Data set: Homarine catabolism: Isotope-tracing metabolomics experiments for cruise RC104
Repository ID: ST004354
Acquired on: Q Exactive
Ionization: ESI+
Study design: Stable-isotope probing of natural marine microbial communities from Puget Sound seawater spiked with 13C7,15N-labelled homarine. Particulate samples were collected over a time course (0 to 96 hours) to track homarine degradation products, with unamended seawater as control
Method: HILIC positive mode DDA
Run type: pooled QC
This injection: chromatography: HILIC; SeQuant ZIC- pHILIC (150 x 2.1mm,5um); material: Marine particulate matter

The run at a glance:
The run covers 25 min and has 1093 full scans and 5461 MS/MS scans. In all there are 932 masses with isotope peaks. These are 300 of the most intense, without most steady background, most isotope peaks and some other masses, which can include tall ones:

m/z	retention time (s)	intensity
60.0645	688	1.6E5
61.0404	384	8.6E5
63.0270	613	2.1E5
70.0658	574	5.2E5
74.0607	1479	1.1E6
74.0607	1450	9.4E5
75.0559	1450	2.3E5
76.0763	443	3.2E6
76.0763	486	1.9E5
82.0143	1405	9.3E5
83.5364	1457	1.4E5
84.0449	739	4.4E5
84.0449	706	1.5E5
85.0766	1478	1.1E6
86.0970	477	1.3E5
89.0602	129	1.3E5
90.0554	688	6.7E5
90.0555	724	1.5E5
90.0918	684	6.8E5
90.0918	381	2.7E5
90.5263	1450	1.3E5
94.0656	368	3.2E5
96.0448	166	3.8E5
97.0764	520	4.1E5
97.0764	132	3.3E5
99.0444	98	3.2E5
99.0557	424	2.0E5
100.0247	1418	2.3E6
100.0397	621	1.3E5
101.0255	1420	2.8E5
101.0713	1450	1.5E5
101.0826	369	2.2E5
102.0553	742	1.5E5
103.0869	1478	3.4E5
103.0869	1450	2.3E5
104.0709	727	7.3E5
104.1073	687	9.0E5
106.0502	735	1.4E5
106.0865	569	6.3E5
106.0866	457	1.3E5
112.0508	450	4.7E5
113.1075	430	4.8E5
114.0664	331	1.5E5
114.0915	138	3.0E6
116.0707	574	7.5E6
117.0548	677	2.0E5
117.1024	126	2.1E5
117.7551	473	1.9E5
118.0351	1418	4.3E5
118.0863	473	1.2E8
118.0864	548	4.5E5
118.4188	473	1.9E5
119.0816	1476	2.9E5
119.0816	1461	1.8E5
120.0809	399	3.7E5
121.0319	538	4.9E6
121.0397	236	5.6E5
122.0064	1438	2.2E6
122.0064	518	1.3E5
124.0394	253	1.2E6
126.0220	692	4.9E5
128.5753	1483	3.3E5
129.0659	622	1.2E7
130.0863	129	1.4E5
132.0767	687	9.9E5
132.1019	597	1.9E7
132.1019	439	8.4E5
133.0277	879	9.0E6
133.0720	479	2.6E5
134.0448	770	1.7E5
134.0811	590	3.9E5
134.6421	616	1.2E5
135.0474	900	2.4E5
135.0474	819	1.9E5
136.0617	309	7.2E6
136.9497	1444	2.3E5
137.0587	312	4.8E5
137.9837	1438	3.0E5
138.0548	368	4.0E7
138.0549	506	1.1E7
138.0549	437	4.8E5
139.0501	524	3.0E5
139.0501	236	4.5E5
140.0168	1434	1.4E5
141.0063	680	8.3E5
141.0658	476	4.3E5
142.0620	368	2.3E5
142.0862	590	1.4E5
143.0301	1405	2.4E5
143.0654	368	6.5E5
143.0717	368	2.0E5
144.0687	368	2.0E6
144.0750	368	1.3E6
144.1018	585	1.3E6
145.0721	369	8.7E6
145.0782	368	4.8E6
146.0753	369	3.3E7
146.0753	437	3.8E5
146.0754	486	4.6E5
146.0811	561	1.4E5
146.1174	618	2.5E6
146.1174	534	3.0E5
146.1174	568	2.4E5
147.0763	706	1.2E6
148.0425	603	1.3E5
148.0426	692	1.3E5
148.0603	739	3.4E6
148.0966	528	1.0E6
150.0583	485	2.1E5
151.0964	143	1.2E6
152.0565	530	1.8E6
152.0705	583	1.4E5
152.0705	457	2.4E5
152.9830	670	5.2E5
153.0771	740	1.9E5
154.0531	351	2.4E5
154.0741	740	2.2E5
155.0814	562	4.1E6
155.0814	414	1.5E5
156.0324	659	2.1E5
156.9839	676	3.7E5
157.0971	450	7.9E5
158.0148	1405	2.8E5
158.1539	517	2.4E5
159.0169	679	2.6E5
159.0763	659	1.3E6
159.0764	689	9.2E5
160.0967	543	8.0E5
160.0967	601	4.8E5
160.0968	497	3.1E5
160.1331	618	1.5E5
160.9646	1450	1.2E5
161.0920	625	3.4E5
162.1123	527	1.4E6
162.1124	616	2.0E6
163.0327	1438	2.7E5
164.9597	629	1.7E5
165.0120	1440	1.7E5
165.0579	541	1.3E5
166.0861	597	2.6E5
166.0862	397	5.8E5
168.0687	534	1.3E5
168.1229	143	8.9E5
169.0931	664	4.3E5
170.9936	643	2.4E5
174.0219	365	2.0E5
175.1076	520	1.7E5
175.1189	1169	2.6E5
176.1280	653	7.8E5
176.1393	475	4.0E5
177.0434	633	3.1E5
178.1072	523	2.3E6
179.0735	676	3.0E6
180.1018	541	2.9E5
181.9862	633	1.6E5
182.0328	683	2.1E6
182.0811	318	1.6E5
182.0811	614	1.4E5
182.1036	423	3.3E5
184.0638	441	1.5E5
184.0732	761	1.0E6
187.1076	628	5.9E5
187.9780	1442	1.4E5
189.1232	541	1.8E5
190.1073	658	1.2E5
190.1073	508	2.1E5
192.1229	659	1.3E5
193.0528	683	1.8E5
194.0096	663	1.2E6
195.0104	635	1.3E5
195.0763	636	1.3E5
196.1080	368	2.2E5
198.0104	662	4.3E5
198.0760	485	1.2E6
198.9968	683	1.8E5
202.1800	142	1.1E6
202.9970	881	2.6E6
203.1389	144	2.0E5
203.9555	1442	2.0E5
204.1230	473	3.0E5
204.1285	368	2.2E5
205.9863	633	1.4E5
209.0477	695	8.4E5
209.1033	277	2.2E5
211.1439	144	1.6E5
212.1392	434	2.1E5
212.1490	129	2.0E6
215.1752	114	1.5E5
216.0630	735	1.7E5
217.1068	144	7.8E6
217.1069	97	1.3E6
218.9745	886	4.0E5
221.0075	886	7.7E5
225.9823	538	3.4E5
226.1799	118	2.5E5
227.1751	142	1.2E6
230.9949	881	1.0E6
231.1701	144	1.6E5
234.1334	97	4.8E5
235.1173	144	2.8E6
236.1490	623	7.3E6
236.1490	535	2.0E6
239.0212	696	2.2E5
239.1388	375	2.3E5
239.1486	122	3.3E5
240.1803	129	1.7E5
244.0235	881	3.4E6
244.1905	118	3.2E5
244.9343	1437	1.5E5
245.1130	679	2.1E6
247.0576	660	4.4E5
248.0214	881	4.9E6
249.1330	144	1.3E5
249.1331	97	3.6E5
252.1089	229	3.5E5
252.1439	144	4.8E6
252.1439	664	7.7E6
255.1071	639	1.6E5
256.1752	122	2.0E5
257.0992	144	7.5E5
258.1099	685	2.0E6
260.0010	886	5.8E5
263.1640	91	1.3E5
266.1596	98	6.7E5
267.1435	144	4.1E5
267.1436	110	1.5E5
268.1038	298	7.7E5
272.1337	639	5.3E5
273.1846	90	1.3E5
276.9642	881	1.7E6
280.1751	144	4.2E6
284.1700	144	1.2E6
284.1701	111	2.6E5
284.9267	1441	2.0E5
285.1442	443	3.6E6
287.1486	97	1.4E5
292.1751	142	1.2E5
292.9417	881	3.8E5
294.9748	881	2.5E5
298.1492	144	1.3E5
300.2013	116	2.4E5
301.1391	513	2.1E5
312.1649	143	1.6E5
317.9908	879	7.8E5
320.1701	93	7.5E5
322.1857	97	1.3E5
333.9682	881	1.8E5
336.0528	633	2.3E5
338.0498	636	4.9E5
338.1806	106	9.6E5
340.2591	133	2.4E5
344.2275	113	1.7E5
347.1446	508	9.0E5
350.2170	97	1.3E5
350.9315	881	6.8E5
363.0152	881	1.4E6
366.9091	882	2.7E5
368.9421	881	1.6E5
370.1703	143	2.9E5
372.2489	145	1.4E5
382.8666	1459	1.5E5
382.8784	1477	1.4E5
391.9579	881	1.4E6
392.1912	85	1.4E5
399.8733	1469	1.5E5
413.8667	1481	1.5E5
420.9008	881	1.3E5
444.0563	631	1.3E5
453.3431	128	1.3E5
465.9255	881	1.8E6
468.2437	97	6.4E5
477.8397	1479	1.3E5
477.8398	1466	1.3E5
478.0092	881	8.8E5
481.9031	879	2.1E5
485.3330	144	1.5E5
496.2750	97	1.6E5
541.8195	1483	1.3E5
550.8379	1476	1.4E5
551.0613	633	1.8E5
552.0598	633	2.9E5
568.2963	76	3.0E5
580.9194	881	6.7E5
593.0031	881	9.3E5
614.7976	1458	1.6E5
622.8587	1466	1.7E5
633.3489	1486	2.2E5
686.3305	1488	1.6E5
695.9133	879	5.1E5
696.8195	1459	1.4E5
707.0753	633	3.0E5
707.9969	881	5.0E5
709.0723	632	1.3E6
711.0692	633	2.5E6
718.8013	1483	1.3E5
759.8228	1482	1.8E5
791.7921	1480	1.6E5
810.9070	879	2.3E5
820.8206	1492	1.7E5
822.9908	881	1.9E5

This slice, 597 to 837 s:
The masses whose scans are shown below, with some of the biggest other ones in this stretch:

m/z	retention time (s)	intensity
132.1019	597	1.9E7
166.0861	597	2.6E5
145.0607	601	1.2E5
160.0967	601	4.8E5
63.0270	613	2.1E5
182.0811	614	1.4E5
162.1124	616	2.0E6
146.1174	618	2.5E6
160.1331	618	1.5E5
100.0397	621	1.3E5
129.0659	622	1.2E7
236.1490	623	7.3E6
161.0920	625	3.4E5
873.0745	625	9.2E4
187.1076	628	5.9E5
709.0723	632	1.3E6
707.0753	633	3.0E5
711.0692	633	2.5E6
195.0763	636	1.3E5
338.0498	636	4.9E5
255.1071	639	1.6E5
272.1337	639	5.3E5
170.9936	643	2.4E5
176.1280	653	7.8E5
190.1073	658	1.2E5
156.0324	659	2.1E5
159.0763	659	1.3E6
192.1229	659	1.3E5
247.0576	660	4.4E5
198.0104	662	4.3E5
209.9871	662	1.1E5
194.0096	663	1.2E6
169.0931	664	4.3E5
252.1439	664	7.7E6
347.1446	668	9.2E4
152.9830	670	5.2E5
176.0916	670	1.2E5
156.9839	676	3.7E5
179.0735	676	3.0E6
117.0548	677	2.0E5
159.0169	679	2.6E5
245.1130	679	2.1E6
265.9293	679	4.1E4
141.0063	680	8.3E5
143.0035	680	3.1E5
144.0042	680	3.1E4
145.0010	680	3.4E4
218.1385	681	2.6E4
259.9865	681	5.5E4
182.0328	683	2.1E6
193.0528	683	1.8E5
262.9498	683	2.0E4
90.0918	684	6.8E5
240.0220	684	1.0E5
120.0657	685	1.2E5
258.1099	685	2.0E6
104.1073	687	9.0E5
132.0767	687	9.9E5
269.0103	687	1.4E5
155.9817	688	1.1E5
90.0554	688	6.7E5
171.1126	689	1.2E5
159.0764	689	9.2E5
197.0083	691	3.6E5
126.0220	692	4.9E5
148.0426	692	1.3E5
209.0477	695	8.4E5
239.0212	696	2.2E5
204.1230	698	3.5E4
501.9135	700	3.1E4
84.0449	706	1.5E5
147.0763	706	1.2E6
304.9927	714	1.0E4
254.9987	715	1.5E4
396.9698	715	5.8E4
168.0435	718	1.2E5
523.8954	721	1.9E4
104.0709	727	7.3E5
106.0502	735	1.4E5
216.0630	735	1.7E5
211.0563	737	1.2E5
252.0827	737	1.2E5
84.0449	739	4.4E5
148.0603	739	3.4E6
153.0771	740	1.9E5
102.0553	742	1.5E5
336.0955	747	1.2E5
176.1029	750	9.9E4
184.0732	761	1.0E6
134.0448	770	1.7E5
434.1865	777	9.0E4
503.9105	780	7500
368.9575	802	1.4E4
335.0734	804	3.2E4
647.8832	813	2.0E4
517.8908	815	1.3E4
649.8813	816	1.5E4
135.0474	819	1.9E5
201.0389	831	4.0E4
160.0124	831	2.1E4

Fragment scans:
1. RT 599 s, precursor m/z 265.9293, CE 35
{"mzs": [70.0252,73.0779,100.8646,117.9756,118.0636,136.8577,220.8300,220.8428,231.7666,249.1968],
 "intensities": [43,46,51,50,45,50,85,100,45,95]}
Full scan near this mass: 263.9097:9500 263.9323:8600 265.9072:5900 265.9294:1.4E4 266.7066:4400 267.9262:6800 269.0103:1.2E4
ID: Reads as inorganic or metal-containing ion.

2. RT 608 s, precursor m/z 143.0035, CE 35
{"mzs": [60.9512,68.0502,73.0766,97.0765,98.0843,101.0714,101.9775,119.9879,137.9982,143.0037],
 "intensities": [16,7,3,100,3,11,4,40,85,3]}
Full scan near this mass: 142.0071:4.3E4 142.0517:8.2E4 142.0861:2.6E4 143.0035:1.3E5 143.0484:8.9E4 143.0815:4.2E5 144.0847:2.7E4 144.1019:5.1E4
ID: No formula scored well. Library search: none. The spectrum may be mixed.

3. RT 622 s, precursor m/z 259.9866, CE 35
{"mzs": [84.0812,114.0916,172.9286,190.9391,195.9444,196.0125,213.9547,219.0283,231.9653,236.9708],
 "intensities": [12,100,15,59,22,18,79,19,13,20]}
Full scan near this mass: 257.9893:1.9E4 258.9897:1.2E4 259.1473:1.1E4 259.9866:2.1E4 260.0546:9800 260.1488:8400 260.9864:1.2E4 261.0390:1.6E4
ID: Reads as inorganic or metal-containing ion. A better scan would help confirm this.

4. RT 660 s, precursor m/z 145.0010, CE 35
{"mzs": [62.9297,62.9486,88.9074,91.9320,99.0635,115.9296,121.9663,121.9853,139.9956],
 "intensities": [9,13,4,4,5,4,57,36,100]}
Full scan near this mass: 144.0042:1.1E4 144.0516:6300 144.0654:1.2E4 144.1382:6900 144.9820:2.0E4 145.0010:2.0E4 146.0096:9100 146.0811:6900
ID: Reads as inorganic or metal-containing ion. The spectrum may be mixed.

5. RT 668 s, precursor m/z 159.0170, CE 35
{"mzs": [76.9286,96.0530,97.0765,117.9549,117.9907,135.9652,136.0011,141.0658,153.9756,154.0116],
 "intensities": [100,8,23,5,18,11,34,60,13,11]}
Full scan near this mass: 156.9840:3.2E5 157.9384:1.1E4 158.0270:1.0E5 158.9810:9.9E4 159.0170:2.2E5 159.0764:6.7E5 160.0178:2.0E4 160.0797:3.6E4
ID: No formula scored well. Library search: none. The spectrum may be mixed.

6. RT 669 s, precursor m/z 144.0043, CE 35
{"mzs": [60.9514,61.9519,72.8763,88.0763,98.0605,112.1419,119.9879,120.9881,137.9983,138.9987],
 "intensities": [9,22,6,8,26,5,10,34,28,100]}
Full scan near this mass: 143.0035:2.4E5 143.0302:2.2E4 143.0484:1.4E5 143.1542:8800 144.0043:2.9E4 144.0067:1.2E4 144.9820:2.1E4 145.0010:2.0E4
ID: No formula scored well. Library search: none. The spectrum may be mixed.

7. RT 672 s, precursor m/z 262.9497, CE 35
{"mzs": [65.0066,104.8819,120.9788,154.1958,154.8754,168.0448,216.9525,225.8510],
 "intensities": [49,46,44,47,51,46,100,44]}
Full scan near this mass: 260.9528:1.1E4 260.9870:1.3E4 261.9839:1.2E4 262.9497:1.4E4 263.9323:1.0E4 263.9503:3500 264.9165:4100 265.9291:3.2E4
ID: Reads as inorganic or metal-containing ion.

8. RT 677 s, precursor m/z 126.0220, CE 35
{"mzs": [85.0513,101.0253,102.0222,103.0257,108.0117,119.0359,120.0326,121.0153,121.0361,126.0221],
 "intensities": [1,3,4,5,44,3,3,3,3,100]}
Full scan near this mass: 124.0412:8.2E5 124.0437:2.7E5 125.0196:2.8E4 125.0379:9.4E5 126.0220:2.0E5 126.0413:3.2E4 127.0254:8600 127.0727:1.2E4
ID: Taurine, NCCS(=O)(=O)O; C2H7NO3S, [M+H]+. No standard was run. Class: Organic sulfonic acids and derivatives.
Possible structures for C2H7NO3S [M+H]+ (probability): Taurine, NCCS(=O)(=O)O (97%) | something else (3%)

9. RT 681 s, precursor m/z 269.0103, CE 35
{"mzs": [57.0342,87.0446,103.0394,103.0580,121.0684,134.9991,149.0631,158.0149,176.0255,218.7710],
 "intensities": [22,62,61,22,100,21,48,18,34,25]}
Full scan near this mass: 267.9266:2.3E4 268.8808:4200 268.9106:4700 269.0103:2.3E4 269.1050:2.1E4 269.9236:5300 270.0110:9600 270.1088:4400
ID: No formula scored well. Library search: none. The spectrum may be mixed.

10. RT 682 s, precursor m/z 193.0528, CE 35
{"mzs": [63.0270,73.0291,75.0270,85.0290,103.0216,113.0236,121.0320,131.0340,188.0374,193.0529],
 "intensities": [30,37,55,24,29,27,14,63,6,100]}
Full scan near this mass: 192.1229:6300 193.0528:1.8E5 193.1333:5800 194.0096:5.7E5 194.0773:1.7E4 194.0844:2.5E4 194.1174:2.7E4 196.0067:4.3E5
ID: Peaks explained: 131.0340 C5H7O4+, 75.0270 C3H7S+, 73.0291 C3H5O2+, 63.0270 C2H7S+. Composition C7H13O4S+; not identified further.

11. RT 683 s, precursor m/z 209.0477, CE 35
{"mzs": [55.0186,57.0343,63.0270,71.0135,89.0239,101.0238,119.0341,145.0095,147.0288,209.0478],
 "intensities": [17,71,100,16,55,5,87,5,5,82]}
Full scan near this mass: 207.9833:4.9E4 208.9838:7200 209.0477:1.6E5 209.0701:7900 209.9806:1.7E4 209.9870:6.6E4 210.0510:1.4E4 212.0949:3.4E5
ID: Fragment formulas: 119.0341 C4H7O4+, 63.0270 C2H7S+. Best ion formula, uncertain: C7H13O5S+.
Possible structures for C7H13O5S [M]+ (probability): C[S+](C)CC(C(=O)O)C(O)C(=O)O (in silico) (9%) | C[S+](C)CC(O)C(O)C(=O)C(=O)O (in silico) (7%) | something else (84%)

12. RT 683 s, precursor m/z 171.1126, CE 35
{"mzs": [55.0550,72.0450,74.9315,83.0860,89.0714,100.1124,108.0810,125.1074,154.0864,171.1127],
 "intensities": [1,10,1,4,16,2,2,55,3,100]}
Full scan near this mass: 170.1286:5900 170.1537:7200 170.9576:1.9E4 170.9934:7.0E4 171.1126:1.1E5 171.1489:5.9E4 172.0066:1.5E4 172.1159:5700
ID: Losses from the precursor: CH2O2 to 125.1074. Assigned product ions: 125.1074 C7H13N2+, 89.0714 C3H9N2O+. C8H15N2O2+; most likely C8H14N2O2 as [M+H]+. No structure assigned. Class: Carboxylic acids and derivatives. The spectrum may be mixed.

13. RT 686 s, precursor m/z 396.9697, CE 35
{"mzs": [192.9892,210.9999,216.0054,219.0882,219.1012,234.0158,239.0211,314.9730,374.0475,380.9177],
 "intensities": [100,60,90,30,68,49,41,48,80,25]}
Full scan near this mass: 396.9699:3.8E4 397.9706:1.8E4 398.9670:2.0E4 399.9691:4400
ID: No formula scored well. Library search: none.

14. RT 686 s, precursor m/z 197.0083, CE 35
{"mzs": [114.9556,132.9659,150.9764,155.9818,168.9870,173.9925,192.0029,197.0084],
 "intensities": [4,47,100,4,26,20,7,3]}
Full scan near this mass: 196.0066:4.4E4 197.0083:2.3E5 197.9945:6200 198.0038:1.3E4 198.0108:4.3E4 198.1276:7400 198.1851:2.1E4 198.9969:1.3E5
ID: Reads as inorganic or metal-containing ion.

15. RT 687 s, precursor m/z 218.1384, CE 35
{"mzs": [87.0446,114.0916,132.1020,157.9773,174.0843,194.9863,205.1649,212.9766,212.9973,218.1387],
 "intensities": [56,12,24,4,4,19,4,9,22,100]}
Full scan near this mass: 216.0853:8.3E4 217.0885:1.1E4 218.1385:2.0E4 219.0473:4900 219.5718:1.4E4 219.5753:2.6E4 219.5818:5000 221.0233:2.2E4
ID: Composition C10H20NO4+; not identified further. A better scan would help confirm this.

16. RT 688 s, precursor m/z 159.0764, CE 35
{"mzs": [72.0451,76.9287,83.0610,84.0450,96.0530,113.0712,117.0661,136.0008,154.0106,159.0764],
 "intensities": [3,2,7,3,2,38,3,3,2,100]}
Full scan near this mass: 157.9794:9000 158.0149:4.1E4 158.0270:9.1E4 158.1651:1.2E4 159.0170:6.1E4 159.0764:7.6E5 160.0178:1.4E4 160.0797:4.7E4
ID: Assigned product ions: 117.0661 C4H9N2O2+, 113.0712 C5H9N2O+, 84.0450 C4H6NO+, 83.0610 C4H7N2+, 72.0451 C3H6NO+. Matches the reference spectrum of 5-hydroxyectoine. Formula C6H10N2O3, ion [M+H]+, structure CC1=NC(C(=O)O)C(O)CN1. Class: Organic acids and derivatives / Carboxylic acids and derivatives.

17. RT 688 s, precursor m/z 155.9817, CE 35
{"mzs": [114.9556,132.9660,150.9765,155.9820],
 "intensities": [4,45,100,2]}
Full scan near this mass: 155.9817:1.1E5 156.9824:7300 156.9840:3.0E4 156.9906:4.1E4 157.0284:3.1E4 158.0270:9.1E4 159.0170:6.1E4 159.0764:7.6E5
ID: Reads as inorganic or metal-containing ion.

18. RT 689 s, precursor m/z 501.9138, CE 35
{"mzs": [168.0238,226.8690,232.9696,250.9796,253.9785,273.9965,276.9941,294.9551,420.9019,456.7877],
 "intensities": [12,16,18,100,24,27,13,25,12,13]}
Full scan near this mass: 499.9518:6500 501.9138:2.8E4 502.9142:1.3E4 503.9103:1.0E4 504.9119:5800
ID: Reads as inorganic or metal-containing ion.

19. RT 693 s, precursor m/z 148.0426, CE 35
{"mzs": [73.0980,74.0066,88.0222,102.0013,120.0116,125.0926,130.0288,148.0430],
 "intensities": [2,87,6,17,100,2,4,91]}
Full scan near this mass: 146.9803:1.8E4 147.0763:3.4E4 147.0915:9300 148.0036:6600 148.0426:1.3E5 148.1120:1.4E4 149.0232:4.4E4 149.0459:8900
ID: Fragments: 120.0116 C3H6NO2S+, 74.0066 C2H4NS+. Composition C5H10NO2S+; not identified further. Class: Carboxylic acids and derivatives.
Possible structures for C5H9NO2S [M+H]+ (probability): ethyl 2-(methylamino)-2-sulfanylideneacetate, CCOC(=O)C(=S)NC (10%) | something else (90%)

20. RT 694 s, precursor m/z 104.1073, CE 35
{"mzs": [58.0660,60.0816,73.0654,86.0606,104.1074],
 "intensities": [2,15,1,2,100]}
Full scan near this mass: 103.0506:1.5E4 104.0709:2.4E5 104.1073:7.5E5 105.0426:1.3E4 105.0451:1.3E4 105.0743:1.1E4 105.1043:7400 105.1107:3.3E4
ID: Peaks explained: 60.0816 C3H10N+, 58.0660 C3H8N+. Composition C5H14NO+; not identified further. Class: Organonitrogen compounds. May be an in-source fragment.

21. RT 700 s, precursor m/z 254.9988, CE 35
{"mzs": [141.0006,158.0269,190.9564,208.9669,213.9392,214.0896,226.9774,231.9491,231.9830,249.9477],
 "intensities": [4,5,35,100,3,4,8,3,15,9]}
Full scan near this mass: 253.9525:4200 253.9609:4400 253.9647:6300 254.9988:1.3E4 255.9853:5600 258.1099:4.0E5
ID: Reads as inorganic or metal-containing ion.

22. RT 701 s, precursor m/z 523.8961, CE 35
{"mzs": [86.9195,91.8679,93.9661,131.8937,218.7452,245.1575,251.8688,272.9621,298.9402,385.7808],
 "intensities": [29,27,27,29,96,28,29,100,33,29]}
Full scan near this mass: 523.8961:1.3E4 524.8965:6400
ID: Reads as inorganic or metal-containing ion.

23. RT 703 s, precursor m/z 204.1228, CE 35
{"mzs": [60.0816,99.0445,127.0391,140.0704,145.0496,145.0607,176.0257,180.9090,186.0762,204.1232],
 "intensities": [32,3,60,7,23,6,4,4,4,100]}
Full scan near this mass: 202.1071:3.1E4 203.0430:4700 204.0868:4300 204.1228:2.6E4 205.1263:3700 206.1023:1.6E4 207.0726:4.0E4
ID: Fragment formulas: 127.0391 C6H7O3+, 60.0816 C3H10N+. Composition C9H18NO4+; not identified further.

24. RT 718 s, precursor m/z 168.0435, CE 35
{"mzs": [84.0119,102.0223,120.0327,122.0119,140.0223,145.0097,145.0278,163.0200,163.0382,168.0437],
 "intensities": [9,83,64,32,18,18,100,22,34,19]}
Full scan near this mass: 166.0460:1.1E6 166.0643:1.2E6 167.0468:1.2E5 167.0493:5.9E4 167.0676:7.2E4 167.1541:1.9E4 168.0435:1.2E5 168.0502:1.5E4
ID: Composition C3H10N3O3S+; not identified further. A better scan would help confirm this. Some main peaks are unassigned, so the spectrum may be mixed.

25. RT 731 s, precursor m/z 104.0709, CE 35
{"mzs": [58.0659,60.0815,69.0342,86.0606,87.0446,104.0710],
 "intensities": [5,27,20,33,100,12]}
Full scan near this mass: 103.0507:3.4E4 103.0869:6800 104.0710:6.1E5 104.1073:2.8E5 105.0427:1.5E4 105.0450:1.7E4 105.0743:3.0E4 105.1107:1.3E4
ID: Putatively gamma-Aminobutyric acid (C4H9NO2, [M+H]+): C(=O)(O)CCCN. Belongs to Organic acids and derivatives / Carboxylic acids and derivatives.

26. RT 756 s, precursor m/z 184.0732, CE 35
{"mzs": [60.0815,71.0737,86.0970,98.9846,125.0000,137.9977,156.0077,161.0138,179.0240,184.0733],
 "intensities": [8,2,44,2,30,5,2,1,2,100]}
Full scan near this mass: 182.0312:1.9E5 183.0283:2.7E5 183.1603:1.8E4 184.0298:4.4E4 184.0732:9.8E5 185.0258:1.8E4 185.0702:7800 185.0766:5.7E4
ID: Assigned product ions: 125.0000 C2H6O4P+, 98.9846 H4O4P+, 86.0970 C5H12N+, 60.0815 C3H10N+. Composition C5H15NO4P+; not identified further. Class: Organonitrogen compounds.

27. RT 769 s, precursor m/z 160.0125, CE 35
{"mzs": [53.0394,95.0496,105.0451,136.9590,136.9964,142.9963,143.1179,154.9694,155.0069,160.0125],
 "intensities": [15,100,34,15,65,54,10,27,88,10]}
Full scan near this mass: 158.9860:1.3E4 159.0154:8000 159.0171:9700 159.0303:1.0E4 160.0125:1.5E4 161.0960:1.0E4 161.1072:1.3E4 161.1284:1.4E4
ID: No formula scored well. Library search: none.

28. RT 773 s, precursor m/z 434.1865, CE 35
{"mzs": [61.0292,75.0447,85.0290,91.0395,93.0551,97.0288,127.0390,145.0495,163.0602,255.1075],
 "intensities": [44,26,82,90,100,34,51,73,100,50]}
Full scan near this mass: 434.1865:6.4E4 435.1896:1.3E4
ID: Assigned product ions: 163.0602 C6H11O5+, 93.0551 C3H9O3+. C15H32NO13+; most likely C15H28O13 as [M+NH4]+. No structure assigned. Class: Glycerolipids.
Possible structures for C15H28O13 [M+NH4]+ (probability): OCC(O)COC1OC(COC2OC(CO)C(O)C(O)C2O)C(O)C(O)C1O (9%) | OCC1OC(OCC(O)COC2OC(CO)C(O)C(O)C2O)C(O)C(O)C1O (5%) | 2-(D-glucopyranosyloxy)-3-hydroxypropyl D-galactopyranoside, OCC(COC1OC(CO)C(O)C(O)C1O)OC1OC(CO)C(O)C(O)C1O (4%) | something else (82%)

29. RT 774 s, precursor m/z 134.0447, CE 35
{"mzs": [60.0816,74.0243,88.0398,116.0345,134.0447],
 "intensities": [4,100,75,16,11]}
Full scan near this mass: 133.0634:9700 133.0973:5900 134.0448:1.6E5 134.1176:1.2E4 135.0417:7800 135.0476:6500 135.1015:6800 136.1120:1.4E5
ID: Fragments: 116.0345 C4H6NO3+, 88.0398 C3H6NO2+, 74.0243 C2H4NO2+. Aspartic acid, NC(CC(=O)O)C(=O)O; C4H7NO4, [M+H]+. No standard was run. Class: Carboxylic acids and derivatives.
Possible structures for C4H7NO4 [M+H]+ (probability): Aspartic acid, NC(CC(=O)O)C(=O)O (97%) | something else (3%)

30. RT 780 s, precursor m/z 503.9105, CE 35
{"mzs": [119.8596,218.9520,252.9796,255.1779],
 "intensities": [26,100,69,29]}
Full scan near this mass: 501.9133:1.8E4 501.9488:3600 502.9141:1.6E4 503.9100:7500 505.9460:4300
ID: Reads as inorganic or metal-containing ion.

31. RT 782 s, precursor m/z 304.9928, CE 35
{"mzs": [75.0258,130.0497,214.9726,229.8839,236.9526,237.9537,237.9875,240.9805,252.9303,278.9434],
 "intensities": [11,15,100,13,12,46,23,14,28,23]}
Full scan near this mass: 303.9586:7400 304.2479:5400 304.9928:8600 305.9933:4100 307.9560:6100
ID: Reads as inorganic or metal-containing ion.

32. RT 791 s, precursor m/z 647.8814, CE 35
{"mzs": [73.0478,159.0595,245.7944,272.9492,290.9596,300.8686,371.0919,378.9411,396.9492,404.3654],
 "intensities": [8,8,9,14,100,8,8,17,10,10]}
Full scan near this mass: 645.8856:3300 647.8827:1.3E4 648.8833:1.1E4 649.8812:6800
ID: Reads as inorganic or metal-containing ion.

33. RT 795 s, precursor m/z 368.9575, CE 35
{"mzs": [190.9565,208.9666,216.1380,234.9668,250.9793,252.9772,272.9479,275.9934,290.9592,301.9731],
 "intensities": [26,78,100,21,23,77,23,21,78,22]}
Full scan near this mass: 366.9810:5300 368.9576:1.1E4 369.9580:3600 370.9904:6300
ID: Reads as inorganic or metal-containing ion.

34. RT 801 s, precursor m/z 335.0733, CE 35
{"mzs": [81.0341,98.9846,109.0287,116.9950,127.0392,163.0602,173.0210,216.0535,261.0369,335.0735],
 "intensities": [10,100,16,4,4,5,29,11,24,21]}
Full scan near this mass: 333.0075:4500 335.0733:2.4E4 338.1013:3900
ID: Peaks explained: 173.0210 C3H10O6P+, 98.9846 H4O4P+. C9H20O11P+; most likely C9H19O11P as [M+H]+. No structure assigned. Class: Glycerophospholipids.
Possible structures for C9H19O11P [M+H]+ (probability): Glycerylphosphoinositol, O=P(O)(OCC(O)CO)OC1C(O)C(O)C(O)C(O)C1O (39%) | O=P(O)(OCC(O)CO)OC1OC(CO)C(O)C(O)C1O (4%) | O=P(O)(OC(CO)CO)OC1C(O)C(O)C(O)C(O)C1O (in silico) (3%) | something else (54%)

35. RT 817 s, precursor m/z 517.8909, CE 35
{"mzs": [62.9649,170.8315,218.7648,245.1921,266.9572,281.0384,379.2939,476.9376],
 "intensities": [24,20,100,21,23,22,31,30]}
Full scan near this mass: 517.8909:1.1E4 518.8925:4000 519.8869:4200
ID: Reads as inorganic or metal-containing ion.

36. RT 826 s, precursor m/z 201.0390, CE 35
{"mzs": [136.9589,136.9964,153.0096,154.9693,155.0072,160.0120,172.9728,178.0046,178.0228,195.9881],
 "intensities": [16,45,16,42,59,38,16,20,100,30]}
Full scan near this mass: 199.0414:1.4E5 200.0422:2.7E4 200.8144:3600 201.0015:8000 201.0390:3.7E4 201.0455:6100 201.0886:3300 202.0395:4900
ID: No formula scored well. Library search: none.

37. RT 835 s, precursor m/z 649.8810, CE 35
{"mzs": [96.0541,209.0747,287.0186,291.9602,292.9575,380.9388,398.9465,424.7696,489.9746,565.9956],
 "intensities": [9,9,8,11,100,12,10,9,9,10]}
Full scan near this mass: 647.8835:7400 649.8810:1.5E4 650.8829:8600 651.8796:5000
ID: Reads as inorganic or metal-containing ion.

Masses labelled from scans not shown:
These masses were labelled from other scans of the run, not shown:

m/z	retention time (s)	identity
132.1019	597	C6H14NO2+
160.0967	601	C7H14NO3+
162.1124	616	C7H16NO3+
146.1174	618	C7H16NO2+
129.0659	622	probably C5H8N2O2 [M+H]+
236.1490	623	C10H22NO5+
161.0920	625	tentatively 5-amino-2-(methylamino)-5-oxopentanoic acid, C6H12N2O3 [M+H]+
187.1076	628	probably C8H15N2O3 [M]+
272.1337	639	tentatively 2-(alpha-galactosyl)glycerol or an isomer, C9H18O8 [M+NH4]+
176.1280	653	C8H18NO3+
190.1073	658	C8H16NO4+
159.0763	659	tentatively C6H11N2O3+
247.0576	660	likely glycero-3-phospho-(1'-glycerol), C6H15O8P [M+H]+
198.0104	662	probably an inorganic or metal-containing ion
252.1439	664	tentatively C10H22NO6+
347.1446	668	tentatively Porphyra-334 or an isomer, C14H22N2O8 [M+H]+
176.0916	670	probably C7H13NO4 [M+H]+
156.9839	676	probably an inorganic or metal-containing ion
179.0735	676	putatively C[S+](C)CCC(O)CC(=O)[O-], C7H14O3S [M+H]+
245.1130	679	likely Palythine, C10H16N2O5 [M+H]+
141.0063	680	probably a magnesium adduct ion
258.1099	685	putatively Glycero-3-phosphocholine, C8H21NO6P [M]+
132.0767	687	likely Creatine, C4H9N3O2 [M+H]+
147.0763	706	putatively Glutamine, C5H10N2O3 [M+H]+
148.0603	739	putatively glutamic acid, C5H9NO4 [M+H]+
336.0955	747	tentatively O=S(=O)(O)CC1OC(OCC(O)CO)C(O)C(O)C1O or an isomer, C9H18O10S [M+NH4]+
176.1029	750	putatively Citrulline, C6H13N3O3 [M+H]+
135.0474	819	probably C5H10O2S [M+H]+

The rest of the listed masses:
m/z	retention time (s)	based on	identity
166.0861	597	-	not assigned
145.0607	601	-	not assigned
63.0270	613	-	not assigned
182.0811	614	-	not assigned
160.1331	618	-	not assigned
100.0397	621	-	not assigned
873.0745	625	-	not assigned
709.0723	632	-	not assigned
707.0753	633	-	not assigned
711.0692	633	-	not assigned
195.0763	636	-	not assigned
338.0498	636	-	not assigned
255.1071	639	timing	probably [M+H]+ of the molecule that gives 272.1337 (tentatively 2-(alpha-galactosyl)glycerol or an isomer)
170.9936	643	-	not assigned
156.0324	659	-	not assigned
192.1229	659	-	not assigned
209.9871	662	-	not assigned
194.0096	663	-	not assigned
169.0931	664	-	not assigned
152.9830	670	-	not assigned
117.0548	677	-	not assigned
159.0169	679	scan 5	not assigned
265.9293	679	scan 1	probably an inorganic or metal-containing ion
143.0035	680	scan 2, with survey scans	probably an isotope peak of 141.0063
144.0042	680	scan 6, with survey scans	probably an isotope peak of 141.0063
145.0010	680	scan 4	probably an inorganic or metal-containing ion
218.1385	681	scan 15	probably C10H20NO4+
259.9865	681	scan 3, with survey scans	probably an isotope peak of 257.9893
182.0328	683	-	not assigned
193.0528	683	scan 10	C7H13O4S+
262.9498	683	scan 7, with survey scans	probably an isotope peak of 260.9527
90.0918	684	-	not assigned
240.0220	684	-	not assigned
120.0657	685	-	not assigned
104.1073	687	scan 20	C5H14NO+
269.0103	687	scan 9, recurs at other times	not assigned (perhaps background, or a peak's tail)
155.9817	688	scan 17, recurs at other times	probably an inorganic or metal-containing ion (perhaps background, or a peak's tail)
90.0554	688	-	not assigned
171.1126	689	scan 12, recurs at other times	probably C8H14N2O2 [M+H]+ (the spectrum may be mixed) (perhaps background, or a peak's tail)
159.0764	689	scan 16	putatively 5-hydroxyectoine, C6H10N2O3 [M+H]+
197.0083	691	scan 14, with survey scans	probably an isotope peak of 194.0096
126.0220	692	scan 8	Taurine, C2H7NO3S [M+H]+
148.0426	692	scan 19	C5H10NO2S+
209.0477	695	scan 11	tentatively C7H13O5S+
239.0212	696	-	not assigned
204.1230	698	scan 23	C9H18NO4+
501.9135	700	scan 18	probably an inorganic or metal-containing ion
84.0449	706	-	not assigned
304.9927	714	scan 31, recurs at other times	probably an inorganic or metal-containing ion (perhaps background, or a peak's tail)
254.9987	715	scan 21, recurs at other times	probably an inorganic or metal-containing ion (perhaps background, or a peak's tail)
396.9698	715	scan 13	not assigned
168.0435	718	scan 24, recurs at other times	probably C3H10N3O3S+ (the spectrum may be mixed) (perhaps background, or a peak's tail)
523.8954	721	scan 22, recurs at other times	probably an inorganic or metal-containing ion (perhaps background, or a peak's tail)
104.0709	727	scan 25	putatively gamma-Aminobutyric acid, C4H9NO2 [M+H]+
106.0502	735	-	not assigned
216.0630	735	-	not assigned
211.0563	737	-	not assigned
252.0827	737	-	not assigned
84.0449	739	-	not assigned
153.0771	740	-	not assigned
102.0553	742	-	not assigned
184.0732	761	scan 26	C5H15NO4P+
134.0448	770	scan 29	Aspartic acid, C4H7NO4 [M+H]+
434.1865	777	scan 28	probably C15H28O13 [M+NH4]+
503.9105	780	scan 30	probably an inorganic or metal-containing ion
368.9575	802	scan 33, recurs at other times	probably an inorganic or metal-containing ion (perhaps background, or a peak's tail)
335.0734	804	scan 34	probably C9H19O11P [M+H]+
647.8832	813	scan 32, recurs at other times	probably an inorganic or metal-containing ion (perhaps background, or a peak's tail)
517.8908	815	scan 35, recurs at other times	probably an inorganic or metal-containing ion (perhaps background, or a peak's tail)
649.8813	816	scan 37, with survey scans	probably an isotope peak of 647.8832
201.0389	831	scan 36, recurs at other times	not assigned (perhaps background, or a peak's tail)
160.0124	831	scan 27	not assigned

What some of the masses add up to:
- At 639 s, 2 masses probably come from one molecule, tentatively 2-(alpha-galactosyl)glycerol or an isomer (C9H18O8): 272.1337 [M+NH4]+ and 255.1071 [M+H]+.